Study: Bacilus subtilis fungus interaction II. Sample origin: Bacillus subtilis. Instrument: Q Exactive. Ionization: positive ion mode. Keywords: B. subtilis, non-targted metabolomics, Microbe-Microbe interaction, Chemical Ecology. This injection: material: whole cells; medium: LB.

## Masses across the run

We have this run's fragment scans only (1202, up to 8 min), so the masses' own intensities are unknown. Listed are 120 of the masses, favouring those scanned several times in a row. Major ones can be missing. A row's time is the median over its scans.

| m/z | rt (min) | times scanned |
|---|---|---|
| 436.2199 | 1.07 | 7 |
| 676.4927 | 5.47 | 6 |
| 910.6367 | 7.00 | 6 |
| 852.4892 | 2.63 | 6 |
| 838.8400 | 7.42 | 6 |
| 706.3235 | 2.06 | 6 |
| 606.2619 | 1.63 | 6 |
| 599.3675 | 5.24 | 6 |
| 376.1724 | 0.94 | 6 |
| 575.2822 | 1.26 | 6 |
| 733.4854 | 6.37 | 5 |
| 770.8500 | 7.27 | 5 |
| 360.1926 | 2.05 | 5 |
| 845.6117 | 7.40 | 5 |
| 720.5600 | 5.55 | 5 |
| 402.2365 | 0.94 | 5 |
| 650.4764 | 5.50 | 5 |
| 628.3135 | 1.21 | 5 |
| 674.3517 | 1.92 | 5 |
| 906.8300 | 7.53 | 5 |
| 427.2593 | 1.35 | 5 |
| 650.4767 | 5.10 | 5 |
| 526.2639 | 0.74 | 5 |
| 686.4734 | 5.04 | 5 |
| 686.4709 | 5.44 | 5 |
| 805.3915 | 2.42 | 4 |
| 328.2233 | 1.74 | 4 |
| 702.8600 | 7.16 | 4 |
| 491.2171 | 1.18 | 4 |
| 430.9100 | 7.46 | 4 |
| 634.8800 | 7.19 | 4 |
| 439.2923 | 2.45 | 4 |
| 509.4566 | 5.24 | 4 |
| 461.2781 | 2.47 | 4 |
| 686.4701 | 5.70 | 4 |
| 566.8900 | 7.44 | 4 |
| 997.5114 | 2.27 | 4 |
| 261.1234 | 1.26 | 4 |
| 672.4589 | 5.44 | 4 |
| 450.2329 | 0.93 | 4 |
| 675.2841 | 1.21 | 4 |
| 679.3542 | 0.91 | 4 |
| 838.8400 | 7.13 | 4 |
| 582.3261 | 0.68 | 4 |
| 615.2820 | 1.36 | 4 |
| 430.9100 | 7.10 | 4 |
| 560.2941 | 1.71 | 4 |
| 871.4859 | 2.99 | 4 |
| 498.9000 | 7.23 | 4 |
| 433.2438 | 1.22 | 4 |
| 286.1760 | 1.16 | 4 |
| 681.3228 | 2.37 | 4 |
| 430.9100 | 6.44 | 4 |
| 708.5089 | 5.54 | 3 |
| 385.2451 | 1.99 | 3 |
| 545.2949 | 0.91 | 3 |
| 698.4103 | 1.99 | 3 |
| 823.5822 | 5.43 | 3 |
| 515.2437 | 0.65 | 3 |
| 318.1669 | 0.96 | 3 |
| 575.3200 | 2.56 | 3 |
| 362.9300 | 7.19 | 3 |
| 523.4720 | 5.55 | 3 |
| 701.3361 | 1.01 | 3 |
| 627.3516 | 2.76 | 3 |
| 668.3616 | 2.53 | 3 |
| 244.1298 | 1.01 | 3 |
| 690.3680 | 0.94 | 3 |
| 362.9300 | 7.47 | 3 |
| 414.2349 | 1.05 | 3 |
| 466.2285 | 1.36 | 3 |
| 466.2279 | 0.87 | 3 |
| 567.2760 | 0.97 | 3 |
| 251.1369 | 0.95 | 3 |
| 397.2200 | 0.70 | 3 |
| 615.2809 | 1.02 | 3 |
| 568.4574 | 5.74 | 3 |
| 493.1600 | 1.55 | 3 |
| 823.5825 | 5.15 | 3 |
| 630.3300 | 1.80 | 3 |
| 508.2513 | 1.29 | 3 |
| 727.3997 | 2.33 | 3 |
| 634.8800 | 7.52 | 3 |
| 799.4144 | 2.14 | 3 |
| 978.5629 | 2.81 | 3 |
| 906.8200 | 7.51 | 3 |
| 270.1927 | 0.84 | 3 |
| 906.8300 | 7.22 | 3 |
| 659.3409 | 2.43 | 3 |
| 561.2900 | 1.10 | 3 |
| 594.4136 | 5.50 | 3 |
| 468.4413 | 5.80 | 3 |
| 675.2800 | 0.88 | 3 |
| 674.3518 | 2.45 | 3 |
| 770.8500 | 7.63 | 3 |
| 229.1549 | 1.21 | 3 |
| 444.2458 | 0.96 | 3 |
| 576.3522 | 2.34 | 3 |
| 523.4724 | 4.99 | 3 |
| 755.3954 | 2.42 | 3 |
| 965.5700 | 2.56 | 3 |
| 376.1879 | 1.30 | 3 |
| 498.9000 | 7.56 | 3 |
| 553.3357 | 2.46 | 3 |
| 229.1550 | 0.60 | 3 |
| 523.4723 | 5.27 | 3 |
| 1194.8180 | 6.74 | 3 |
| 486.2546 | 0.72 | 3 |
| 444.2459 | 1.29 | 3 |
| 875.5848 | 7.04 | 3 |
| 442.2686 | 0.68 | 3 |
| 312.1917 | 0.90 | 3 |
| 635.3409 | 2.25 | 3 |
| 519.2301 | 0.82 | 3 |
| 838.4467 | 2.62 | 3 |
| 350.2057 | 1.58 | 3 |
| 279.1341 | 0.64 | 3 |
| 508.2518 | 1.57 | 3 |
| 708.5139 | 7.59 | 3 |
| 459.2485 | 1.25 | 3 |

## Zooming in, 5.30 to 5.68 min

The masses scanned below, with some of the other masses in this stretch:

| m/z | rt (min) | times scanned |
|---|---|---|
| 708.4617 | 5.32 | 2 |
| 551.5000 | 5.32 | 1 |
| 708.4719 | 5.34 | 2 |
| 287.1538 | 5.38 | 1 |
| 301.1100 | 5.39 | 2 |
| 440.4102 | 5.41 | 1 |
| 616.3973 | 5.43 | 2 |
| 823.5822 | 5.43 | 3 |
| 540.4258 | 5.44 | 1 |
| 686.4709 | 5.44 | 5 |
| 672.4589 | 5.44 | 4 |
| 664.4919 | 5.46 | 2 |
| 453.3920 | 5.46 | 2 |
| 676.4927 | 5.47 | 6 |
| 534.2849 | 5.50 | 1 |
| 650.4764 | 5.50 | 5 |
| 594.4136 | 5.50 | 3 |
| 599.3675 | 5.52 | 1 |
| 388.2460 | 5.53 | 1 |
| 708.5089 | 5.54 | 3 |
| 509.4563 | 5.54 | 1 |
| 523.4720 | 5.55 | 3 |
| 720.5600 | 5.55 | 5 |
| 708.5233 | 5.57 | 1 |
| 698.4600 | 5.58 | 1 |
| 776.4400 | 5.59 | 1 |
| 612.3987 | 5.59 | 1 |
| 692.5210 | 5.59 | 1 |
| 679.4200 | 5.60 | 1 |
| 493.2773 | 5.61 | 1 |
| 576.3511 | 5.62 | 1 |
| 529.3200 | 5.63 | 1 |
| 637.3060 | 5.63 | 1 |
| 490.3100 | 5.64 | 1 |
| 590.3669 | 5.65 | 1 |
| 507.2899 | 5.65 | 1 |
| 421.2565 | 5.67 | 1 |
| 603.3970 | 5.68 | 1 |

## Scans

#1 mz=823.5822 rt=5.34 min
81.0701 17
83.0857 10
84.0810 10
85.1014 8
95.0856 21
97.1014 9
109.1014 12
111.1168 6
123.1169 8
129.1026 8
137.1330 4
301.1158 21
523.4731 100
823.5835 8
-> Tentatively CCCCCCCCCCCCCCC(=O)OCC(COP(=O)(O)OCC(O)COC(=O)C(N)CCCCN)OC(=O)CCCCCCCCCCCCCC or a related isomer (C42H83N2O11P, [M+H]+).
Possible structures for C42H83N2O11P [M+H]+ (probability):
CCCCCCCCCCCCCCC(=O)OCC(COP(=O)(O)OCC(O)COC(=O)C(N)CCCCN)OC(=O)CCCCCCCCCCCCCC: 32%
CC(C)CCCCCCCCCCCC(=O)OCC(COP(=O)(O)OCC(O)COC(=O)C(N)CCCCN)OC(=O)CCCCCCCCCCCC(C)C (in silico): 6%
not listed: 62%
Assigned peaks:
823.5835: precursor
523.4731: C33H63O4+
137.1330: C10H17+
129.1026: C6H13N2O+
123.1169: C9H15+
111.1168: C8H15+
109.1014: C8H13+
97.1014: C7H13+
95.0856: C7H11+
85.1014: C6H13+
84.0810: C5H10N+
83.0857: C6H11+
81.0701: C6H9+

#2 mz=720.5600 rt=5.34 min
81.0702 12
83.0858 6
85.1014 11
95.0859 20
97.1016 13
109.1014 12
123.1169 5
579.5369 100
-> Low-mass fragments fit 109.1014 C8H13+, 97.1016 C7H13+, 95.0859 C7H11+, 85.1014 C6H13+, 83.0858 C6H11+, 81.0702 C6H9+. Ranked ion formulas (unconfirmed): C39H78NO10+, score 0.19.

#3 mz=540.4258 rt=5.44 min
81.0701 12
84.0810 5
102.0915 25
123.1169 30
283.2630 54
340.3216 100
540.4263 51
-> The ion is C31H58NO6+.
Assigned peaks:
540.4263: precursor
340.3216: C21H42NO2+
283.2630: C18H35O2+
123.1169: C9H15+
102.0915: C5H12NO+
84.0810: C5H10N+
81.0701: C6H9+

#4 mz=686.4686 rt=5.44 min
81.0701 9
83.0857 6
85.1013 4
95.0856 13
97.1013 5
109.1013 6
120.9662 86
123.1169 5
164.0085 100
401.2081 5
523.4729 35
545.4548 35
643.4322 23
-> Low-mass fragments fit 109.1013 C8H13+, 95.0856 C7H11+, 83.0857 C6H11+, 81.0701 C6H9+.

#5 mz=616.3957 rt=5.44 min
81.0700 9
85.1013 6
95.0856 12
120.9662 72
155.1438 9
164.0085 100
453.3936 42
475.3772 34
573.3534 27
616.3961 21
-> Lipid PE 25:0 (C30H60NO8P, [M+Na]+); chains and positions are not fixed.
Assigned peaks:
616.3961: precursor
573.3534: C28H55NaO8P+ (loss of C2H5N)
475.3772: C28H52NaO4+
164.0085: C2H8NNaO4P+
155.1438: C10H19O+
95.0856: C7H11+
85.1013: C6H13+
81.0700: C6H9+

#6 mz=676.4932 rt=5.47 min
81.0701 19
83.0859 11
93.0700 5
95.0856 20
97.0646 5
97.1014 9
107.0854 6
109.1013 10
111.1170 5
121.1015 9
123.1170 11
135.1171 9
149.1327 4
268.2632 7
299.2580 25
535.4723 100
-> Level 3: PE 31:1 | C36H70NO8P | [M+H]+.
Assigned peaks:
535.4723: C34H63O4+
299.2580: C18H35O3+
268.2632: C17H34NO+
149.1327: C11H17+
135.1171: C10H15+
123.1170: C9H15+
121.1015: C9H13+
111.1170: C8H15+
109.1013: C8H13+
107.0854: C8H11+
97.1014: C7H13+
97.0646: C6H9O+
95.0856: C7H11+
93.0700: C7H9+
83.0859: C6H11+
81.0701: C6H9+

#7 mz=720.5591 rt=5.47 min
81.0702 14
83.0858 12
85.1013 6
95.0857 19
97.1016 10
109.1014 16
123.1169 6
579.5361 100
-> Low-mass fragments fit 123.1169 C9H15+, 109.1014 C8H13+, 97.1016 C7H13+, 95.0857 C7H11+, 85.1013 C6H13+, 83.0858 C6H11+, 81.0702 C6H9+.

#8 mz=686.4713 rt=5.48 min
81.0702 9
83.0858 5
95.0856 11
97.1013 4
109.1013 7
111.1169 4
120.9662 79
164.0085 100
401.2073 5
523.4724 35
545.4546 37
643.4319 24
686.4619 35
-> C35H70NNaO8P+; most likely C35H70NO8P as [M+Na]+. No structure assigned. Class: Glycerophospholipids.
Assigned peaks:
643.4319: C33H65NaO8P+ (loss of C2H5N)
545.4546: C33H62NaO4+
401.2073: C18H35NaO6P+
164.0085: C2H8NNaO4P+
111.1169: C8H15+
109.1013: C8H13+
97.1013: C7H13+
95.0856: C7H11+
83.0858: C6H11+
81.0702: C6H9+

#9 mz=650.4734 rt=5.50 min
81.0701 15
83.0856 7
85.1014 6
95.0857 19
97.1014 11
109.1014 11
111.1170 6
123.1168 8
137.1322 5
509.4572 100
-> Lipid: PE 29:0 (C34H68NO8P, [M+H]+).
Assigned peaks:
509.4572: C32H61O4+
137.1322: C10H17+
123.1168: C9H15+
111.1170: C8H15+
109.1014: C8H13+
97.1014: C7H13+
95.0857: C7H11+
85.1014: C6H13+
83.0856: C6H11+
81.0701: C6H9+

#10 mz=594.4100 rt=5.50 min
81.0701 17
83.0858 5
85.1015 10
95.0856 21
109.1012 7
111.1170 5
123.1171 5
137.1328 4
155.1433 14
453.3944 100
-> Elutes with scan 5, and together they fit one molecule, C30H60NO8P, as [M+Na]+ there and [M+H]+ here. The ion is then C30H61NO8P+.
Assigned peaks:
453.3944: C28H53O4+
155.1433: C10H19O+
137.1328: C10H17+
123.1171: C9H15+
111.1170: C8H15+
109.1012: C8H13+
95.0856: C7H11+
85.1015: C6H13+
83.0858: C6H11+
81.0701: C6H9+

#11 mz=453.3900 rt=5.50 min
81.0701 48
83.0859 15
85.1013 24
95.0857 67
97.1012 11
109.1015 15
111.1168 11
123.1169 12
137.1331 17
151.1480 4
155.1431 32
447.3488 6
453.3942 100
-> Low-mass fragments fit 155.1431 C10H19O+, 151.1480 C11H19+, 137.1331 C10H17+, 123.1169 C9H15+, 111.1168 C8H15+, 109.1015 C8H13+, 97.1012 C7H13+, 95.0857 C7H11+, 85.1013 C6H13+, 83.0859 C6H11+, 81.0701 C6H9+.

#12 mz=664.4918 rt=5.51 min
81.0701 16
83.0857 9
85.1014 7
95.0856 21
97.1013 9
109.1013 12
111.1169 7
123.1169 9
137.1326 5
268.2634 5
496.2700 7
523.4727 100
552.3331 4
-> [M+H]+ of PE 30:0, C35H70NO8P (rule-based lipid annotation). Only the total of carbons and double bonds is known.
Assigned peaks:
523.4727: C33H63O4+
268.2634: C17H34NO+
137.1326: C10H17+
123.1169: C9H15+
111.1169: C8H15+
109.1013: C8H13+
97.1013: C7H13+
95.0856: C7H11+
85.1014: C6H13+
83.0857: C6H11+
81.0701: C6H9+

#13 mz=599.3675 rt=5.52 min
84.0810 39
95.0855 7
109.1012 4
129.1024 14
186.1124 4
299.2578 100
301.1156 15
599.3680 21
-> Low-mass fragments fit 129.1024 C6H13N2O+, 95.0855 C7H11+, 84.0810 C5H10N+. Commonly read as 84.0810 (lysine or pipecolate immonium), though other structures fit. Ranked ion formulas (unconfirmed): C34H51N2O7+, score 0.10.

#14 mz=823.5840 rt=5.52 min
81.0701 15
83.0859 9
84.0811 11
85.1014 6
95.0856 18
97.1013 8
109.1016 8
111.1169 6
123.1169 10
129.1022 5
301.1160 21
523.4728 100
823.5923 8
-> Tentatively CCCCCCCCCCCCCCC(=O)OCC(COP(=O)(O)OCC(O)COC(=O)C(N)CCCCN)OC(=O)CCCCCCCCCCCCCC or a related isomer (C42H83N2O11P, [M+H]+). Class: Glycerophospholipids.
Possible structures for C42H83N2O11P [M+H]+ (probability):
CCCCCCCCCCCCCCC(=O)OCC(COP(=O)(O)OCC(O)COC(=O)C(N)CCCCN)OC(=O)CCCCCCCCCCCCCC: 32%
CC(C)CCCCCCCCCCCC(=O)OCC(COP(=O)(O)OCC(O)COC(=O)C(N)CCCCN)OC(=O)CCCCCCCCCCCC(C)C (in silico): 6%
not listed: 62%
Assigned peaks:
523.4728: C33H63O4+
301.1160: C9H22N2O7P+
129.1022: C6H13N2O+
123.1169: C9H15+
111.1169: C8H15+
109.1016: C8H13+
97.1013: C7H13+
95.0856: C7H11+
85.1014: C6H13+
84.0811: C5H10N+
83.0859: C6H11+
81.0701: C6H9+

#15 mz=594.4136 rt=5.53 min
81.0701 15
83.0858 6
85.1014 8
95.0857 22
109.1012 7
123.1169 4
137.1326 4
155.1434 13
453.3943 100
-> Comes out with scan 5, and together they fit one molecule, C30H60NO8P, as [M+Na]+ there and [M+H]+ here. Level 3: PE 25:0 | C30H60NO8P | [M+H]+.
Assigned peaks:
453.3943: C28H53O4+
155.1434: C10H19O+
137.1326: C10H17+
123.1169: C9H15+
109.1012: C8H13+
95.0857: C7H11+
85.1014: C6H13+
83.0858: C6H11+
81.0701: C6H9+

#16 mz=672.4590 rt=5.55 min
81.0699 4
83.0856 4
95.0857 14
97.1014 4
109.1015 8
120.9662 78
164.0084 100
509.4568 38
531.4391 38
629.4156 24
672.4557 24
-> Comes out with scan 9, and the two masses fit one molecule, C34H68NO8P, as [M+H]+ there and [M+Na]+ here. Lipid PE 29:0 (C34H68NO8P, [M+Na]+); chains and positions are not fixed.
Assigned peaks:
672.4557: precursor
629.4156: C32H63NaO8P+ (loss of C2H5N)
531.4391: C32H60NaO4+
164.0084: C2H8NNaO4P+
109.1015: C8H13+
97.1014: C7H13+
95.0857: C7H11+
83.0856: C6H11+
81.0699: C6H9+

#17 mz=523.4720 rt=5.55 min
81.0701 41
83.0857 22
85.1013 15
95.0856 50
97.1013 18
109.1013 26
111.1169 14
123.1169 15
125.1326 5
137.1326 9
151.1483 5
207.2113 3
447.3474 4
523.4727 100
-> Tentative composition C33H63O4+.
Assigned peaks:
523.4727: precursor
207.2113: C15H27+
151.1483: C11H19+
137.1326: C10H17+
125.1326: C9H17+
123.1169: C9H15+
111.1169: C8H15+
109.1013: C8H13+
97.1013: C7H13+
95.0856: C7H11+
85.1013: C6H13+
83.0857: C6H11+
81.0701: C6H9+

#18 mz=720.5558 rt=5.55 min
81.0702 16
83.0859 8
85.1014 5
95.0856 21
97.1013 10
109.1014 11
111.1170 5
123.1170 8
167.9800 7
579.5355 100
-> Fragments are those of a phosphatidylethanolamine. Mass fits PE 34:0, C39H78NO8P, as [M+H]+.
Assigned peaks:
579.5355: C37H71O4+
123.1170: C9H15+
111.1170: C8H15+
109.1014: C8H13+
97.1013: C7H13+
95.0856: C7H11+
85.1014: C6H13+
83.0859: C6H11+
81.0702: C6H9+

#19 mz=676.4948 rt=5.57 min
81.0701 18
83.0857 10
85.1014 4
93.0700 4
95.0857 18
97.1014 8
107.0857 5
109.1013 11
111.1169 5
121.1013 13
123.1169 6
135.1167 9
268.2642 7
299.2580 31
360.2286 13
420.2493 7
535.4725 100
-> Level 3: PE 31:1 | C36H70NO8P | [M+H]+.
Assigned peaks:
535.4725: C34H63O4+
360.2286: C22H32O4+•
299.2580: C18H35O3+
268.2642: C17H34NO+
135.1167: C10H15+
123.1169: C9H15+
121.1013: C9H13+
111.1169: C8H15+
109.1013: C8H13+
107.0857: C8H11+
97.1014: C7H13+
95.0857: C7H11+
93.0700: C7H9+
85.1014: C6H13+
83.0857: C6H11+
81.0701: C6H9+

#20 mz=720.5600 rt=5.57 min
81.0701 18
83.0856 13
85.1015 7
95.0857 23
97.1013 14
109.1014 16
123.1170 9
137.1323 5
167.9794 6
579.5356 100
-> Low-mass fragments fit 123.1170 C9H15+, 109.1014 C8H13+, 97.1013 C7H13+, 95.0857 C7H11+, 85.1015 C6H13+, 83.0856 C6H11+, 81.0701 C6H9+. Ranked ion formulas (unconfirmed): C39H78NO10+, score 0.17.

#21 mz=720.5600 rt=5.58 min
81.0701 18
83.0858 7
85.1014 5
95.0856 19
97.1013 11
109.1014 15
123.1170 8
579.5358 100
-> Low-mass fragments fit 123.1170 C9H15+, 109.1014 C8H13+, 97.1013 C7H13+, 95.0856 C7H11+, 85.1014 C6H13+, 83.0858 C6H11+, 81.0701 C6H9+.

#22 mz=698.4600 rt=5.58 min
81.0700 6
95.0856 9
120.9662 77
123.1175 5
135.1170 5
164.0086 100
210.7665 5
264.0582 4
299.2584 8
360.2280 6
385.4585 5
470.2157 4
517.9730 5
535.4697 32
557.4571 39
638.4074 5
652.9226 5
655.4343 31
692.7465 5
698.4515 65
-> Low-mass fragments fit 135.1170 C10H15+, 95.0856 C7H11+, 81.0700 C6H9+.

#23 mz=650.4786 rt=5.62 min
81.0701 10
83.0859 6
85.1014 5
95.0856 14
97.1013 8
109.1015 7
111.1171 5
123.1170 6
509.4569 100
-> [M+H]+ of PE 29:0, C34H68NO8P (rule-based lipid annotation).
Assigned peaks:
509.4569: C32H61O4+
123.1170: C9H15+
111.1171: C8H15+
109.1015: C8H13+
97.1013: C7H13+
95.0856: C7H11+
85.1014: C6H13+
83.0859: C6H11+
81.0701: C6H9+

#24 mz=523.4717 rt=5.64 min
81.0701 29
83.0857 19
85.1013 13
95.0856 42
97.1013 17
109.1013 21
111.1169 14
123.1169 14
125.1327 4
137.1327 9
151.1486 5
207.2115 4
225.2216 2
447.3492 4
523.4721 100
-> Tentative composition C33H63O4+.
Assigned peaks:
523.4721: precursor
225.2216: C15H29O+
207.2115: C15H27+
151.1486: C11H19+
137.1327: C10H17+
125.1327: C9H17+
123.1169: C9H15+
111.1169: C8H15+
109.1013: C8H13+
97.1013: C7H13+
95.0856: C7H11+
85.1013: C6H13+
83.0857: C6H11+
81.0701: C6H9+

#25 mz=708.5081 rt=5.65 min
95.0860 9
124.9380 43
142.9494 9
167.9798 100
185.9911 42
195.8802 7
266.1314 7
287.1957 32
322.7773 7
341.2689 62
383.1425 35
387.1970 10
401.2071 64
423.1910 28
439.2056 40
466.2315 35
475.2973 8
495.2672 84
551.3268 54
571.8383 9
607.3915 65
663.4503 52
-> Precursor loses C2H7N to 663.4503. Low-mass fragments fit 95.0860 C7H11+.

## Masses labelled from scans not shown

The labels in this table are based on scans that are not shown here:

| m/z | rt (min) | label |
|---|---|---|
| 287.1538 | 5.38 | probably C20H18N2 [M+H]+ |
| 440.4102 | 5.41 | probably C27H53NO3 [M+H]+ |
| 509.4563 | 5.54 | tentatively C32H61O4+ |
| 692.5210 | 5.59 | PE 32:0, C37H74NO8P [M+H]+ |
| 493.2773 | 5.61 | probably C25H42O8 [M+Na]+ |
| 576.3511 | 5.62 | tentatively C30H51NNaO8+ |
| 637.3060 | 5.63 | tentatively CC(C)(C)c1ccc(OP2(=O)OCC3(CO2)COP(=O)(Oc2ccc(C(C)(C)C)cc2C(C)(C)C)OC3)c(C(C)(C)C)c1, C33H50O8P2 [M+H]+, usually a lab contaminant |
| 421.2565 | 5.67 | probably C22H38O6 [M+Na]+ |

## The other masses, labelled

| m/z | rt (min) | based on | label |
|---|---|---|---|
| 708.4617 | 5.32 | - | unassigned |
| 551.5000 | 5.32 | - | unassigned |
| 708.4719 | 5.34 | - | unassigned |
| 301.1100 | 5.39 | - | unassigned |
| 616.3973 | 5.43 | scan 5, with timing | probably [M+Na]+ of the molecule that gives 594.4136 (PE 25:0) |
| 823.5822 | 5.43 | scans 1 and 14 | tentatively CCCCCCCCCCCCCCC(=O)OCC(COP(=O)(O)OCC(O)COC(=O)C(N)CCCCN)OC(=O)CCCCCCCCCCCCCC or an isomer, C42H83N2O11P [M+H]+ |
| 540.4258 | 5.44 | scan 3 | C31H58NO6+ |
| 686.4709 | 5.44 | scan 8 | probably C35H70NO8P [M+Na]+ |
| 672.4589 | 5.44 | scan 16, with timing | probably [M+Na]+ of the molecule that gives 650.4764 (PE 29:0) |
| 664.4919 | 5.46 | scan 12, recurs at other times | PE 30:0, C35H70NO8P [M+H]+ (perhaps background, or a peak's tail) |
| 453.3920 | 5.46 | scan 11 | unassigned |
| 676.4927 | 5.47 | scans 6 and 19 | PE 31:1, C36H70NO8P [M+H]+ |
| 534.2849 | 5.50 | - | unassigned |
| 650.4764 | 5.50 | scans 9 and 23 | PE 29:0, C34H68NO8P [M+H]+ |
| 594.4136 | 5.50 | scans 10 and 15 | PE 25:0, C30H60NO8P [M+H]+ |
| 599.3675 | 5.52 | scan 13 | unassigned |
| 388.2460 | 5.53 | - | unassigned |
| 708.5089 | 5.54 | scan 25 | unassigned |
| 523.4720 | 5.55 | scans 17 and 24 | tentatively C33H63O4+ |
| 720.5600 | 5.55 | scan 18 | PE 34:0, C39H78NO8P [M+H]+ |
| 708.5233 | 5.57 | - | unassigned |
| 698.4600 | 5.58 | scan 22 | unassigned |
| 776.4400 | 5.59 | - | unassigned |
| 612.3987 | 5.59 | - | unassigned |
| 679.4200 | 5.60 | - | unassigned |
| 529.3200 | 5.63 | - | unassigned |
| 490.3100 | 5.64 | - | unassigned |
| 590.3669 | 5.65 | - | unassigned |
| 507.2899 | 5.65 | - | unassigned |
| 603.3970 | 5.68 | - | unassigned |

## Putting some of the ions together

- At 5.50 min, 2 masses probably come from one molecule, PE 29:0 (C34H68NO8P): 650.4764 [M+H]+ and 672.4589 [M+Na]+.
- At 5.50 min, 2 masses probably come from one molecule, PE 25:0 (C30H60NO8P): 594.4136 [M+H]+ and 616.3973 [M+Na]+.